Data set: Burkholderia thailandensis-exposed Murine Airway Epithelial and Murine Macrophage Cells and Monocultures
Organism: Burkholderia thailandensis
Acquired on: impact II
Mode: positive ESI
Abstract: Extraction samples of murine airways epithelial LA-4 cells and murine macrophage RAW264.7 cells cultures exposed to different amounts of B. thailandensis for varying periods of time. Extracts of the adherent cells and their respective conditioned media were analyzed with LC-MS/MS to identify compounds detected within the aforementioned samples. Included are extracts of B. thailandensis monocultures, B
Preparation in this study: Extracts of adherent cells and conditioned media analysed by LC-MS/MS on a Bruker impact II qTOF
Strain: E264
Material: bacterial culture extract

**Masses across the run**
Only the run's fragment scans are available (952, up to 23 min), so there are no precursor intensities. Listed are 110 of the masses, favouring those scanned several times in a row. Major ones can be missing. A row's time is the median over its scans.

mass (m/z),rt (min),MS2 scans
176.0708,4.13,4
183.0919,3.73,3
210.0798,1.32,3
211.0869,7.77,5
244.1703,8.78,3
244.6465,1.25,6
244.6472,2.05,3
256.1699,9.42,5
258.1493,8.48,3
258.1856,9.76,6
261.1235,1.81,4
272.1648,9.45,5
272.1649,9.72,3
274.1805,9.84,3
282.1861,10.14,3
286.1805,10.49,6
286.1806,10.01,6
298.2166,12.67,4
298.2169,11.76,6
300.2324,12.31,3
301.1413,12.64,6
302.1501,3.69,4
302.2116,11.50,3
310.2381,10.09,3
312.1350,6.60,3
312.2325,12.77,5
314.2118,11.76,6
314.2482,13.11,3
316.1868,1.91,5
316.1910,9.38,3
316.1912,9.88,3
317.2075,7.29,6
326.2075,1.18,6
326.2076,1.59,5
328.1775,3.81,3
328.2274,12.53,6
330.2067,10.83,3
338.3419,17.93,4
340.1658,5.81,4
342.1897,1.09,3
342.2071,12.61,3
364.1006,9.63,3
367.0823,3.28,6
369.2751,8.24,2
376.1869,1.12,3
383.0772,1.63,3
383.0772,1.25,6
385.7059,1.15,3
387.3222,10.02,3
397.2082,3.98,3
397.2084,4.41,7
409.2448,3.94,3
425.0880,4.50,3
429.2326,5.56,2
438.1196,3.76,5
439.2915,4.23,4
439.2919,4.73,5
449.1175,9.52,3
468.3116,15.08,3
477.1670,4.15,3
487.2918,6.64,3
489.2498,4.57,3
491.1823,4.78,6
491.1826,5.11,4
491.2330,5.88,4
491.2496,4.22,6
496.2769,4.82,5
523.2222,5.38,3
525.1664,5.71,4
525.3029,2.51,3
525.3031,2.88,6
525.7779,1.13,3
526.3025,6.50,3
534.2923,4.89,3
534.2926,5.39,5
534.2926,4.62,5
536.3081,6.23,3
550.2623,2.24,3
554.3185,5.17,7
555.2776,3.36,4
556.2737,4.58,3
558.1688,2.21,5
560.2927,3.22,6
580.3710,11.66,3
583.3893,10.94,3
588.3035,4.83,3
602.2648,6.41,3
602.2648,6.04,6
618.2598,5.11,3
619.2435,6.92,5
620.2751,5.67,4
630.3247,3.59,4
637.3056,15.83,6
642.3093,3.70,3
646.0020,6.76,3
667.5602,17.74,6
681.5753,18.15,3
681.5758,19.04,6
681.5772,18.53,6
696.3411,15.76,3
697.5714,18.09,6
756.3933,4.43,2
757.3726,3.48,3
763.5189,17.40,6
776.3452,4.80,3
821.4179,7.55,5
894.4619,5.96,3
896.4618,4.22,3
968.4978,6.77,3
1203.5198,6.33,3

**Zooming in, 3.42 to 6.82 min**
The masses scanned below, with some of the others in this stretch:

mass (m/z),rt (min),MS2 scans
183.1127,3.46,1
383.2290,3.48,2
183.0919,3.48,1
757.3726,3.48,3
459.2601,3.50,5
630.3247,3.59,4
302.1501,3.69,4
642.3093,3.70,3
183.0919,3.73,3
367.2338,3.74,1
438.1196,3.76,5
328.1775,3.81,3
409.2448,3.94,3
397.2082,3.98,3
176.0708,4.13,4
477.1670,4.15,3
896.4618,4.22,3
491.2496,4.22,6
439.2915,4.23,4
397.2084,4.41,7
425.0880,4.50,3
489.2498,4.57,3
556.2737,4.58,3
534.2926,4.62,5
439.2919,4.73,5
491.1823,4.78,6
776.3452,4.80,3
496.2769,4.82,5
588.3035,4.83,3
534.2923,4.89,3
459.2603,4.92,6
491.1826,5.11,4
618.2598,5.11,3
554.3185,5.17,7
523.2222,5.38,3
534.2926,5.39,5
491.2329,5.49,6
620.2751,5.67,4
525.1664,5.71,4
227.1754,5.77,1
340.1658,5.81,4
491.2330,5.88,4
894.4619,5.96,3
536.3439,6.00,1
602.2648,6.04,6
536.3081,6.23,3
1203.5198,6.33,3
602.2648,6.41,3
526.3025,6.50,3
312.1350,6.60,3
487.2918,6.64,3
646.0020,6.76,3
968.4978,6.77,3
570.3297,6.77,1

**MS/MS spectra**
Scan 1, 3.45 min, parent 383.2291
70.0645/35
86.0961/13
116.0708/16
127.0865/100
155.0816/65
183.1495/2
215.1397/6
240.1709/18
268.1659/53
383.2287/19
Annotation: C18H31N4O5+; most likely C18H30N4O5 as [M+H]+. No structure assigned. Class: Polypeptides.
Peak formulas, by exact mass: 383.2287 C18H31N4O5+ (precursor) | 268.1659 C13H22N3O3+ | 240.1709 C12H22N3O2+ | 215.1397 C10H19N2O3+ | 155.0816 C7H11N2O2+ | 127.0865 C6H11N2O+ | 116.0708 C5H10NO2+ | 86.0961 C5H12N+ | 70.0645 C4H8N+
Chance of each structure for C18H30N4O5 [M+H]+: CCC(C)C(NC(=O)C1CCCN1C(=O)CN)C(=O)N1CCCC1C(=O)O (0.21) | CC(C)CC(NC(=O)C1CCCN1C(=O)CN)C(=O)N1CCCC1C(=O)O (in silico) (0.08) | none of these (0.71)

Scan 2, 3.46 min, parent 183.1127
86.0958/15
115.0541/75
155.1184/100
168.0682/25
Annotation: The ion is C9H15N2O2+.
Peak formulas, by exact mass: 155.1184 C8H15N2O+ | 86.0958 C5H12N+
Chance of each structure for C9H14N2O2 [M+H]+: Cyclo(dehydroala-Leu), C=C1NC(=O)C(CC(C)C)NC1=O (0.12) | none of these (0.88)

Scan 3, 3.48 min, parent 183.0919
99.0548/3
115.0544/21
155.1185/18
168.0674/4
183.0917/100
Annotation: [M+H]+ of C12H10N2; probably Harman, Cc1nccc2c1[nH]c1ccccc12 or a near isomer.
Peak formulas, by exact mass: 183.0917 C12H11N2+ (precursor) | 168.0674 C11H8N2+• | 115.0544 C9H7+
Chance of each structure for C12H10N2 [M+H]+: Harman, Cc1nccc2c1[nH]c1ccccc12 (0.48) | Marinoquinoline A, Cc1nc2ccccc2c2cc[nH]c12 (0.07) | Marinoquinoline J, Cn1cc2nccc-2c2ccccc21 (0.07) | none of these (0.38)

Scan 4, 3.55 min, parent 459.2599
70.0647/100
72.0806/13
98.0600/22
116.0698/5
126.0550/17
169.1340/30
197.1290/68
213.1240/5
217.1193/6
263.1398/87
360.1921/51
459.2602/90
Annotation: C24H35N4O5+; most likely C24H34N4O5 as [M+H]+. No structure assigned.
Peak formulas, by exact mass: 459.2602 C24H35N4O5+ (precursor) | 360.1921 C19H26N3O4+ | 263.1398 C14H19N2O3+ | 213.1240 C10H17N2O3+ | 197.1290 C10H17N2O2+ | 169.1340 C9H17N2O+ | 126.0550 C6H8NO2+ | 116.0698 C5H10NO2+ | 98.0600 C5H8NO+ | 72.0806 C4H10N+ | 70.0647 C4H8N+
Chance of each structure for C24H34N4O5 [M+H]+: CC(C)C(N)C(=O)N1CCCC1C(=O)N1CCCC1C(=O)NC(Cc1ccccc1)C(=O)O (in silico) (0.22) | none of these (0.78)

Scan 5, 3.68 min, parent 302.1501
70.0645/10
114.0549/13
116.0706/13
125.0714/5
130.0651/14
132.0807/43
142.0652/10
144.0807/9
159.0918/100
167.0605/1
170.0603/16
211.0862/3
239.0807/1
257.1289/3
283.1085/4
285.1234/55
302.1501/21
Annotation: Tentative: trp-pro (C16H19N3O3, [M+H]+), NC(Cc1c[nH]c2ccccc12)C(=O)N1CCCC1C(=O)O, or a close isomer.
Peak formulas, by exact mass: 302.1501 C16H20N3O3+ (precursor) | 285.1234 C16H17N2O3+ | 257.1289 C15H17N2O2+ | 170.0603 C11H8NO+ | 159.0918 C10H11N2+ | 144.0807 C10H10N+ | 132.0807 C9H10N+

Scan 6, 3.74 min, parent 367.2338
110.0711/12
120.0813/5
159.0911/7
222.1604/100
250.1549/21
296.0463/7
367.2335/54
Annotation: C18H31N4O4+; most likely C18H30N4O4 as [M+H]+. No structure assigned.
Peak formulas, by exact mass: 367.2335 C18H31N4O4+ (precursor) | 250.1549 C13H20N3O2+ | 222.1604 C12H20N3O+ | 159.0911 C10H11N2+ | 120.0813 C8H10N+ | 110.0711 C5H8N3+

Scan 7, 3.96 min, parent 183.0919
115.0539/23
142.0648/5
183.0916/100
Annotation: [M+H]+ of C12H10N2; a weak lead is Harman, Cc1nccc2c1[nH]c1ccccc12 or something close to it.
Peak formulas, by exact mass: 183.0916 C12H11N2+ (precursor) | 142.0648 C10H8N+ | 115.0539 C9H7+
Chance of each structure for C12H10N2 [M+H]+: Harman, Cc1nccc2c1[nH]c1ccccc12 (0.27) | 2-methyl-1H-benzo[f]benzimidazole, Cc1nc2cc3ccccc3cc2[nH]1 (0.10) | 2-methyl-3H-benzo[e]benzimidazole, Cc1nc2c(ccc3ccccc32)[nH]1 (0.08) | Marinoquinoline A, Cc1nc2ccccc2c2cc[nH]c12 (0.03) | none of these (0.52)

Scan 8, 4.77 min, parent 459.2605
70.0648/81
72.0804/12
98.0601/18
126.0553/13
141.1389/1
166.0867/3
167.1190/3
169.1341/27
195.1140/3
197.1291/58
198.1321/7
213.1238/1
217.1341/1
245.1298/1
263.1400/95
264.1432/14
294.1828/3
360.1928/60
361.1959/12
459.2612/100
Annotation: C24H35N4O5+; most likely C24H34N4O5 as [M+H]+. No structure assigned.
Peak formulas, by exact mass: 459.2612 C24H35N4O5+ (precursor) | 197.1291 C10H17N2O2+ | 169.1341 C9H17N2O+ | 126.0553 C6H8NO2+ | 98.0601 C5H8NO+ | 72.0804 C4H10N+ | 70.0648 C4H8N+
Chance of each structure for C24H34N4O5 [M+H]+: CC(C)C(N)C(=O)N1CCCC1C(=O)N1CCCC1C(=O)NC(Cc1ccccc1)C(=O)O (in silico) (0.22) | none of these (0.78)

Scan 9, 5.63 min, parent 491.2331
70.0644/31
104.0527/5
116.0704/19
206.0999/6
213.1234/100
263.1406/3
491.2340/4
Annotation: The ion is C24H35N4O5S+.
Peak formulas, by exact mass: 491.2340 C24H35N4O5S+ (precursor) | 213.1234 C10H17N2O3+ | 206.0999 C12H16NS+ | 116.0704 C5H10NO2+ | 104.0527 C4H10NS+ | 70.0644 C4H8N+

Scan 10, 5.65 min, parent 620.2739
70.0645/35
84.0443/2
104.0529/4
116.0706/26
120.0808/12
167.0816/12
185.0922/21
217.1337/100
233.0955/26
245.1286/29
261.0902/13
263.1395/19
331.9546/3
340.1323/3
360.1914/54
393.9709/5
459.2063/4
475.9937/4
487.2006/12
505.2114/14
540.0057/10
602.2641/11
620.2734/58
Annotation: C29H42N5O8S+; most likely C29H41N5O8S as [M+H]+. No structure assigned.
Peak formulas, by exact mass: 620.2734 C29H42N5O8S+ (precursor) | 602.2641 C29H40N5O7S+ | 505.2114 C24H33N4O6S+ | 487.2006 C24H31N4O5S+ | 263.1395 C14H19N2O3+ | 245.1286 C14H17N2O2+ | 217.1337 C13H17N2O+ | 185.0922 C8H13N2O3+ | 167.0816 C8H11N2O2+ | 120.0808 C8H10N+ | 116.0706 C5H10NO2+ | 104.0529 C4H10NS+ | 70.0645 C4H8N+
Chance of each structure for C29H41N5O8S [M+H]+: CSCCC(NC(=O)C(N)CCC(=O)O)C(=O)N1CCCC1C(=O)NC(Cc1ccccc1)C(=O)N1CCCC1C(=O)O (in silico) (0.23) | none of these (0.77)

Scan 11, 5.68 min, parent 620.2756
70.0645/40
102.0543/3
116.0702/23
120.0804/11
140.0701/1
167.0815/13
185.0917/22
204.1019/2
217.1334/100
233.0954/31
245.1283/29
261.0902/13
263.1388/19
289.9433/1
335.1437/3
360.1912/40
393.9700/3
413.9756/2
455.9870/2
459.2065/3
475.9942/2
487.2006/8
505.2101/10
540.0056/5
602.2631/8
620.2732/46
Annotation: C29H42N5O8S+; most likely C29H41N5O8S as [M+H]+. No structure assigned.
Peak formulas, by exact mass: 620.2732 C29H42N5O8S+ (precursor) | 602.2631 C29H40N5O7S+ | 505.2101 C24H33N4O6S+ | 487.2006 C24H31N4O5S+ | 263.1388 C14H19N2O3+ | 245.1283 C14H17N2O2+ | 217.1334 C13H17N2O+ | 185.0917 C8H13N2O3+ | 167.0815 C8H11N2O2+ | 120.0804 C8H10N+ | 116.0702 C5H10NO2+ | 70.0645 C4H8N+
Chance of each structure for C29H41N5O8S [M+H]+: CSCCC(NC(=O)C(N)CCC(=O)O)C(=O)N1CCCC1C(=O)NC(Cc1ccccc1)C(=O)N1CCCC1C(=O)O (in silico) (0.23) | none of these (0.77)

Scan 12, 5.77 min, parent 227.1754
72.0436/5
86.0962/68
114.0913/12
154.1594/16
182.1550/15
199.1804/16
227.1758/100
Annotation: [M+H]+ of C12H22N2O2; a weak lead is Cyclo(L-leucyl-leucyl), CC(C)CC1NC(=O)C(CC(C)C)NC1=O or something close to it.
Peak formulas, by exact mass: 227.1758 C12H23N2O2+ (precursor) | 199.1804 C11H23N2O+ | 154.1594 C10H20N+ | 114.0913 C6H12NO+ | 86.0962 C5H12N+ | 72.0436 C3H6NO+

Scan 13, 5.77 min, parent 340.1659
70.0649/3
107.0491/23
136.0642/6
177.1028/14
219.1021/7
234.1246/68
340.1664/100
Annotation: C19H22N3O3+; most likely C19H21N3O3 as [M+H]+. No structure assigned.
Peak formulas, by exact mass: 340.1664 C19H22N3O3+ (precursor) | 219.1021 C13H15O3+ | 177.1028 C10H13N2O+ | 107.0491 C7H7O+ | 70.0649 C4H8N+

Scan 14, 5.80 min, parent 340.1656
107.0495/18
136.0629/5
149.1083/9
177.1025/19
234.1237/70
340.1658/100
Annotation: Ion formula probably C19H22N3O3+.
Peak formulas, by exact mass: 340.1658 C19H22N3O3+ (precursor) | 234.1237 C12H16N3O2+ | 177.1025 C10H13N2O+ | 107.0495 C7H7O+

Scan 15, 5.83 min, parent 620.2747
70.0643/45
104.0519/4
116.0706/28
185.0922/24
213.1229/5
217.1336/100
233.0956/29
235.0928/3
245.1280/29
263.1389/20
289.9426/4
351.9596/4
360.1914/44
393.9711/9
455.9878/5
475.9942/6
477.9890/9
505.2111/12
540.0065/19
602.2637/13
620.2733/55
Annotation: C29H42N5O8S+; most likely C29H41N5O8S as [M+H]+. No structure assigned.
Peak formulas, by exact mass: 620.2733 C29H42N5O8S+ (precursor) | 602.2637 C29H40N5O7S+ | 505.2111 C24H33N4O6S+ | 263.1389 C14H19N2O3+ | 245.1280 C14H17N2O2+ | 217.1336 C13H17N2O+ | 213.1229 C10H17N2O3+ | 185.0922 C8H13N2O3+ | 116.0706 C5H10NO2+ | 70.0643 C4H8N+
Chance of each structure for C29H41N5O8S [M+H]+: CSCCC(NC(=O)C(N)CCC(=O)O)C(=O)N1CCCC1C(=O)NC(Cc1ccccc1)C(=O)N1CCCC1C(=O)O (in silico) (0.22) | none of these (0.78)

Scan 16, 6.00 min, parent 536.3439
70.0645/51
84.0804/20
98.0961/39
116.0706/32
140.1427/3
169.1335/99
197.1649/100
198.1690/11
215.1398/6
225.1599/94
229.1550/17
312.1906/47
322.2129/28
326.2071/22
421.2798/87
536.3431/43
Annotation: Ion formula probably C27H46N5O6+.
Peak formulas, by exact mass: 536.3431 C27H46N5O6+ (precursor) | 421.2798 C22H37N4O4+ | 326.2071 C16H28N3O4+ | 322.2129 C17H28N3O3+ | 229.1550 C11H21N2O3+ | 225.1599 C12H21N2O2+ | 215.1398 C10H19N2O3+ | 197.1649 C11H21N2O+ | 169.1335 C9H17N2O+ | 116.0706 C5H10NO2+ | 98.0961 C6H12N+ | 84.0804 C5H10N+ | 70.0645 C4H8N+

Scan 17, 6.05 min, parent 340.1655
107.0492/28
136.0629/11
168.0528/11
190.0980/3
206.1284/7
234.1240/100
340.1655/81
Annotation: C19H22N3O3+; most likely C19H21N3O3 as [M+H]+. No structure assigned.
Peak formulas, by exact mass: 340.1655 C19H22N3O3+ (precursor) | 234.1240 C12H16N3O2+ | 206.1284 C11H16N3O+ | 168.0528 C7H8N2O3+• | 136.0629 C7H8N2O+• | 107.0492 C7H7O+

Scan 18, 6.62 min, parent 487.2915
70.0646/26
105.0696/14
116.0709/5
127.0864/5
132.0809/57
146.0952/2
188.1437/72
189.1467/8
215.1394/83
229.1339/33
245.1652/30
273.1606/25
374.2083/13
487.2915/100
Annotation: C26H39N4O5+; most likely C26H38N4O5 as [M+H]+. No structure assigned.
Peak formulas, by exact mass: 487.2915 C26H39N4O5+ (precursor) | 374.2083 C20H28N3O4+ | 273.1606 C16H21N2O2+ | 245.1652 C15H21N2O+ | 229.1339 C14H17N2O+ | 215.1394 C10H19N2O3+ | 188.1437 C13H18N+ | 132.0809 C9H10N+ | 127.0864 C6H11N2O+ | 116.0709 C5H10NO2+ | 105.0696 C8H9+ | 70.0646 C4H8N+

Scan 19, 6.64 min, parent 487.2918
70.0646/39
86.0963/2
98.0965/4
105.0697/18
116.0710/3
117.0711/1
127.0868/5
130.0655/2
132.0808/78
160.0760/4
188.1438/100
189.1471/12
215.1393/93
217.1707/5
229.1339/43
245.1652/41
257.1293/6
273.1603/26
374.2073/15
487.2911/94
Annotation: C26H39N4O5+; most likely C26H38N4O5 as [M+H]+. No structure assigned.
Peak formulas, by exact mass: 487.2911 C26H39N4O5+ (precursor) | 374.2073 C20H28N3O4+ | 273.1603 C16H21N2O2+ | 257.1293 C15H17N2O2+ | 245.1652 C15H21N2O+ | 229.1339 C14H17N2O+ | 217.1707 C14H21N2+ | 215.1393 C10H19N2O3+ | 188.1438 C13H18N+ | 160.0760 C10H10NO+ | 132.0808 C9H10N+ | 127.0868 C6H11N2O+ | 105.0697 C8H9+ | 98.0965 C6H12N+ | 70.0646 C4H8N+

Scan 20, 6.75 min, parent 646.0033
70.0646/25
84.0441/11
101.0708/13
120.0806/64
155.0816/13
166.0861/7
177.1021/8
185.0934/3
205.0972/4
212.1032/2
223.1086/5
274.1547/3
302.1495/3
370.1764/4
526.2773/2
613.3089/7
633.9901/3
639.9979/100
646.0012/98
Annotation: By mass alone: 155.0816 C7H11N2O2+, 120.0806 C8H10N+, 101.0708 C4H9N2O+, 84.0441 C4H6NO+.

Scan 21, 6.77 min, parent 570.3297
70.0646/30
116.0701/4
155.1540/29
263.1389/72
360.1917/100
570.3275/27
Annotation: C30H44N5O6+; most likely C30H43N5O6 as [M+H]+. No structure assigned.
Peak formulas, by exact mass: 570.3275 C30H44N5O6+ (precursor) | 360.1917 C19H26N3O4+ | 263.1389 C14H19N2O3+ | 155.1540 C9H19N2+ | 116.0701 C5H10NO2+ | 70.0646 C4H8N+
Chance of each structure for C30H43N5O6 [M+H]+: CC(C)CC(N)C(=O)N1CCCC1C(=O)N1CCCC1C(=O)N1CCCC1C(=O)NC(Cc1ccccc1)C(=O)O (0.16) | CC(C)CC(NC(=O)C1CCCN1)C(=O)N1CCCC1C(=O)NC(Cc1ccccc1)C(=O)N1CCCC1C(=O)O (in silico) (0.12) | CCC(C)C(NC(=O)C1CCCN1)C(=O)N1CCCC1C(=O)NC(Cc1ccccc1)C(=O)N1CCCC1C(=O)O (0.08) | none of these (0.64)

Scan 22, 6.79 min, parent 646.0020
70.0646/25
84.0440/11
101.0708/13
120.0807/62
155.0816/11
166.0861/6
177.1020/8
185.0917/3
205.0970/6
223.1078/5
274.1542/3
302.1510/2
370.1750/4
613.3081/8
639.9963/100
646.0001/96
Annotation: By mass alone: 155.0816 C7H11N2O2+, 120.0807 C8H10N+, 101.0708 C4H9N2O+, 84.0440 C4H6NO+.

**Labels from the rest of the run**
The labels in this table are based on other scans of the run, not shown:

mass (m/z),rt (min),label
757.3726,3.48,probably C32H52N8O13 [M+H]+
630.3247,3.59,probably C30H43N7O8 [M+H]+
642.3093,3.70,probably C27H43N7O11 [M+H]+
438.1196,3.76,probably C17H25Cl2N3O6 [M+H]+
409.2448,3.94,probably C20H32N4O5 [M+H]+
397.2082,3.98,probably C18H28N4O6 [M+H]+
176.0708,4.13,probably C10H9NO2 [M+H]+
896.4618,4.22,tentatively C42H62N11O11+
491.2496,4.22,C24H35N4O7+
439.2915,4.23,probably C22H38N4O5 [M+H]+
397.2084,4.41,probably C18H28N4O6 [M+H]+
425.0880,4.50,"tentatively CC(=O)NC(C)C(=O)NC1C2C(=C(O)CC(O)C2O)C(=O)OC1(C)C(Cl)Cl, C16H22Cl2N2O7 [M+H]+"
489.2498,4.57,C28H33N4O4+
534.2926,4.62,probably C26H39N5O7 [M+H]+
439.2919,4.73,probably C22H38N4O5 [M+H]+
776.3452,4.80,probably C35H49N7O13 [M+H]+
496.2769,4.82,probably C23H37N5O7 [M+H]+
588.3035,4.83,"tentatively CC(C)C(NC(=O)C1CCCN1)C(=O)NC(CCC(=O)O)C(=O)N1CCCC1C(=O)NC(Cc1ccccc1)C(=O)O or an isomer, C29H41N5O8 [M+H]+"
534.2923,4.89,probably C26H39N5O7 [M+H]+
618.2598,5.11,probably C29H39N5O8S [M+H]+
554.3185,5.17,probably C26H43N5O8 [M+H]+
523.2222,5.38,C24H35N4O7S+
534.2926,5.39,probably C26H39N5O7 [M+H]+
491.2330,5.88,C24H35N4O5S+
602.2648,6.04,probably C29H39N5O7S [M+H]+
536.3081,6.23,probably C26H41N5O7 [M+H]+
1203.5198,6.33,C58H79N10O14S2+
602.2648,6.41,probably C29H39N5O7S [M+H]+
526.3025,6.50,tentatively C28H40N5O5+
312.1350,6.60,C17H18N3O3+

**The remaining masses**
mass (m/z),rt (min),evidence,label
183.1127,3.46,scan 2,C9H15N2O2+
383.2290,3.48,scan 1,probably C18H30N4O5 [M+H]+
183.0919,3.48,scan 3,"likely Harman or an isomer, C12H10N2 [M+H]+"
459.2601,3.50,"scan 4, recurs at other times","probably C24H34N4O5 [M+H]+ (perhaps background, or a peak's tail)"
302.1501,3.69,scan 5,"tentatively trp-pro or an isomer, C16H19N3O3 [M+H]+"
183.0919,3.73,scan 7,"tentatively Harman or an isomer, C12H10N2 [M+H]+"
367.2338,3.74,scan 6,probably C18H30N4O4 [M+H]+
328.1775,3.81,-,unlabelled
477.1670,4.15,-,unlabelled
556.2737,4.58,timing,probably [M+Na]+ of the molecule that gives 534.2926 (C26H39N5O7)
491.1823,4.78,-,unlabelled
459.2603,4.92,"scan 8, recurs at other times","probably C24H34N4O5 [M+H]+ (perhaps background, or a peak's tail)"
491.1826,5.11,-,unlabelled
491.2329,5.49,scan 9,C24H35N4O5S+
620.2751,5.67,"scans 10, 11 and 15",probably C29H41N5O8S [M+H]+
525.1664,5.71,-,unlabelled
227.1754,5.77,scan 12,"tentatively Cyclo(L-leucyl-leucyl) or an isomer, C12H22N2O2 [M+H]+"
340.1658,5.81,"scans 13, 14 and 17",probably C19H21N3O3 [M+H]+
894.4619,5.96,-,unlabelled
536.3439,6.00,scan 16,tentatively C27H46N5O6+
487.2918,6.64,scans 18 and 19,probably C26H38N4O5 [M+H]+
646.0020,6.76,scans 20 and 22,unlabelled
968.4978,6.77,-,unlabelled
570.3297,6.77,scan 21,probably C30H43N5O6 [M+H]+

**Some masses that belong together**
- At 4.62 min, 2 masses probably come from one molecule, C26H39N5O7: 534.2926 [M+H]+ and 556.2737 [M+Na]+.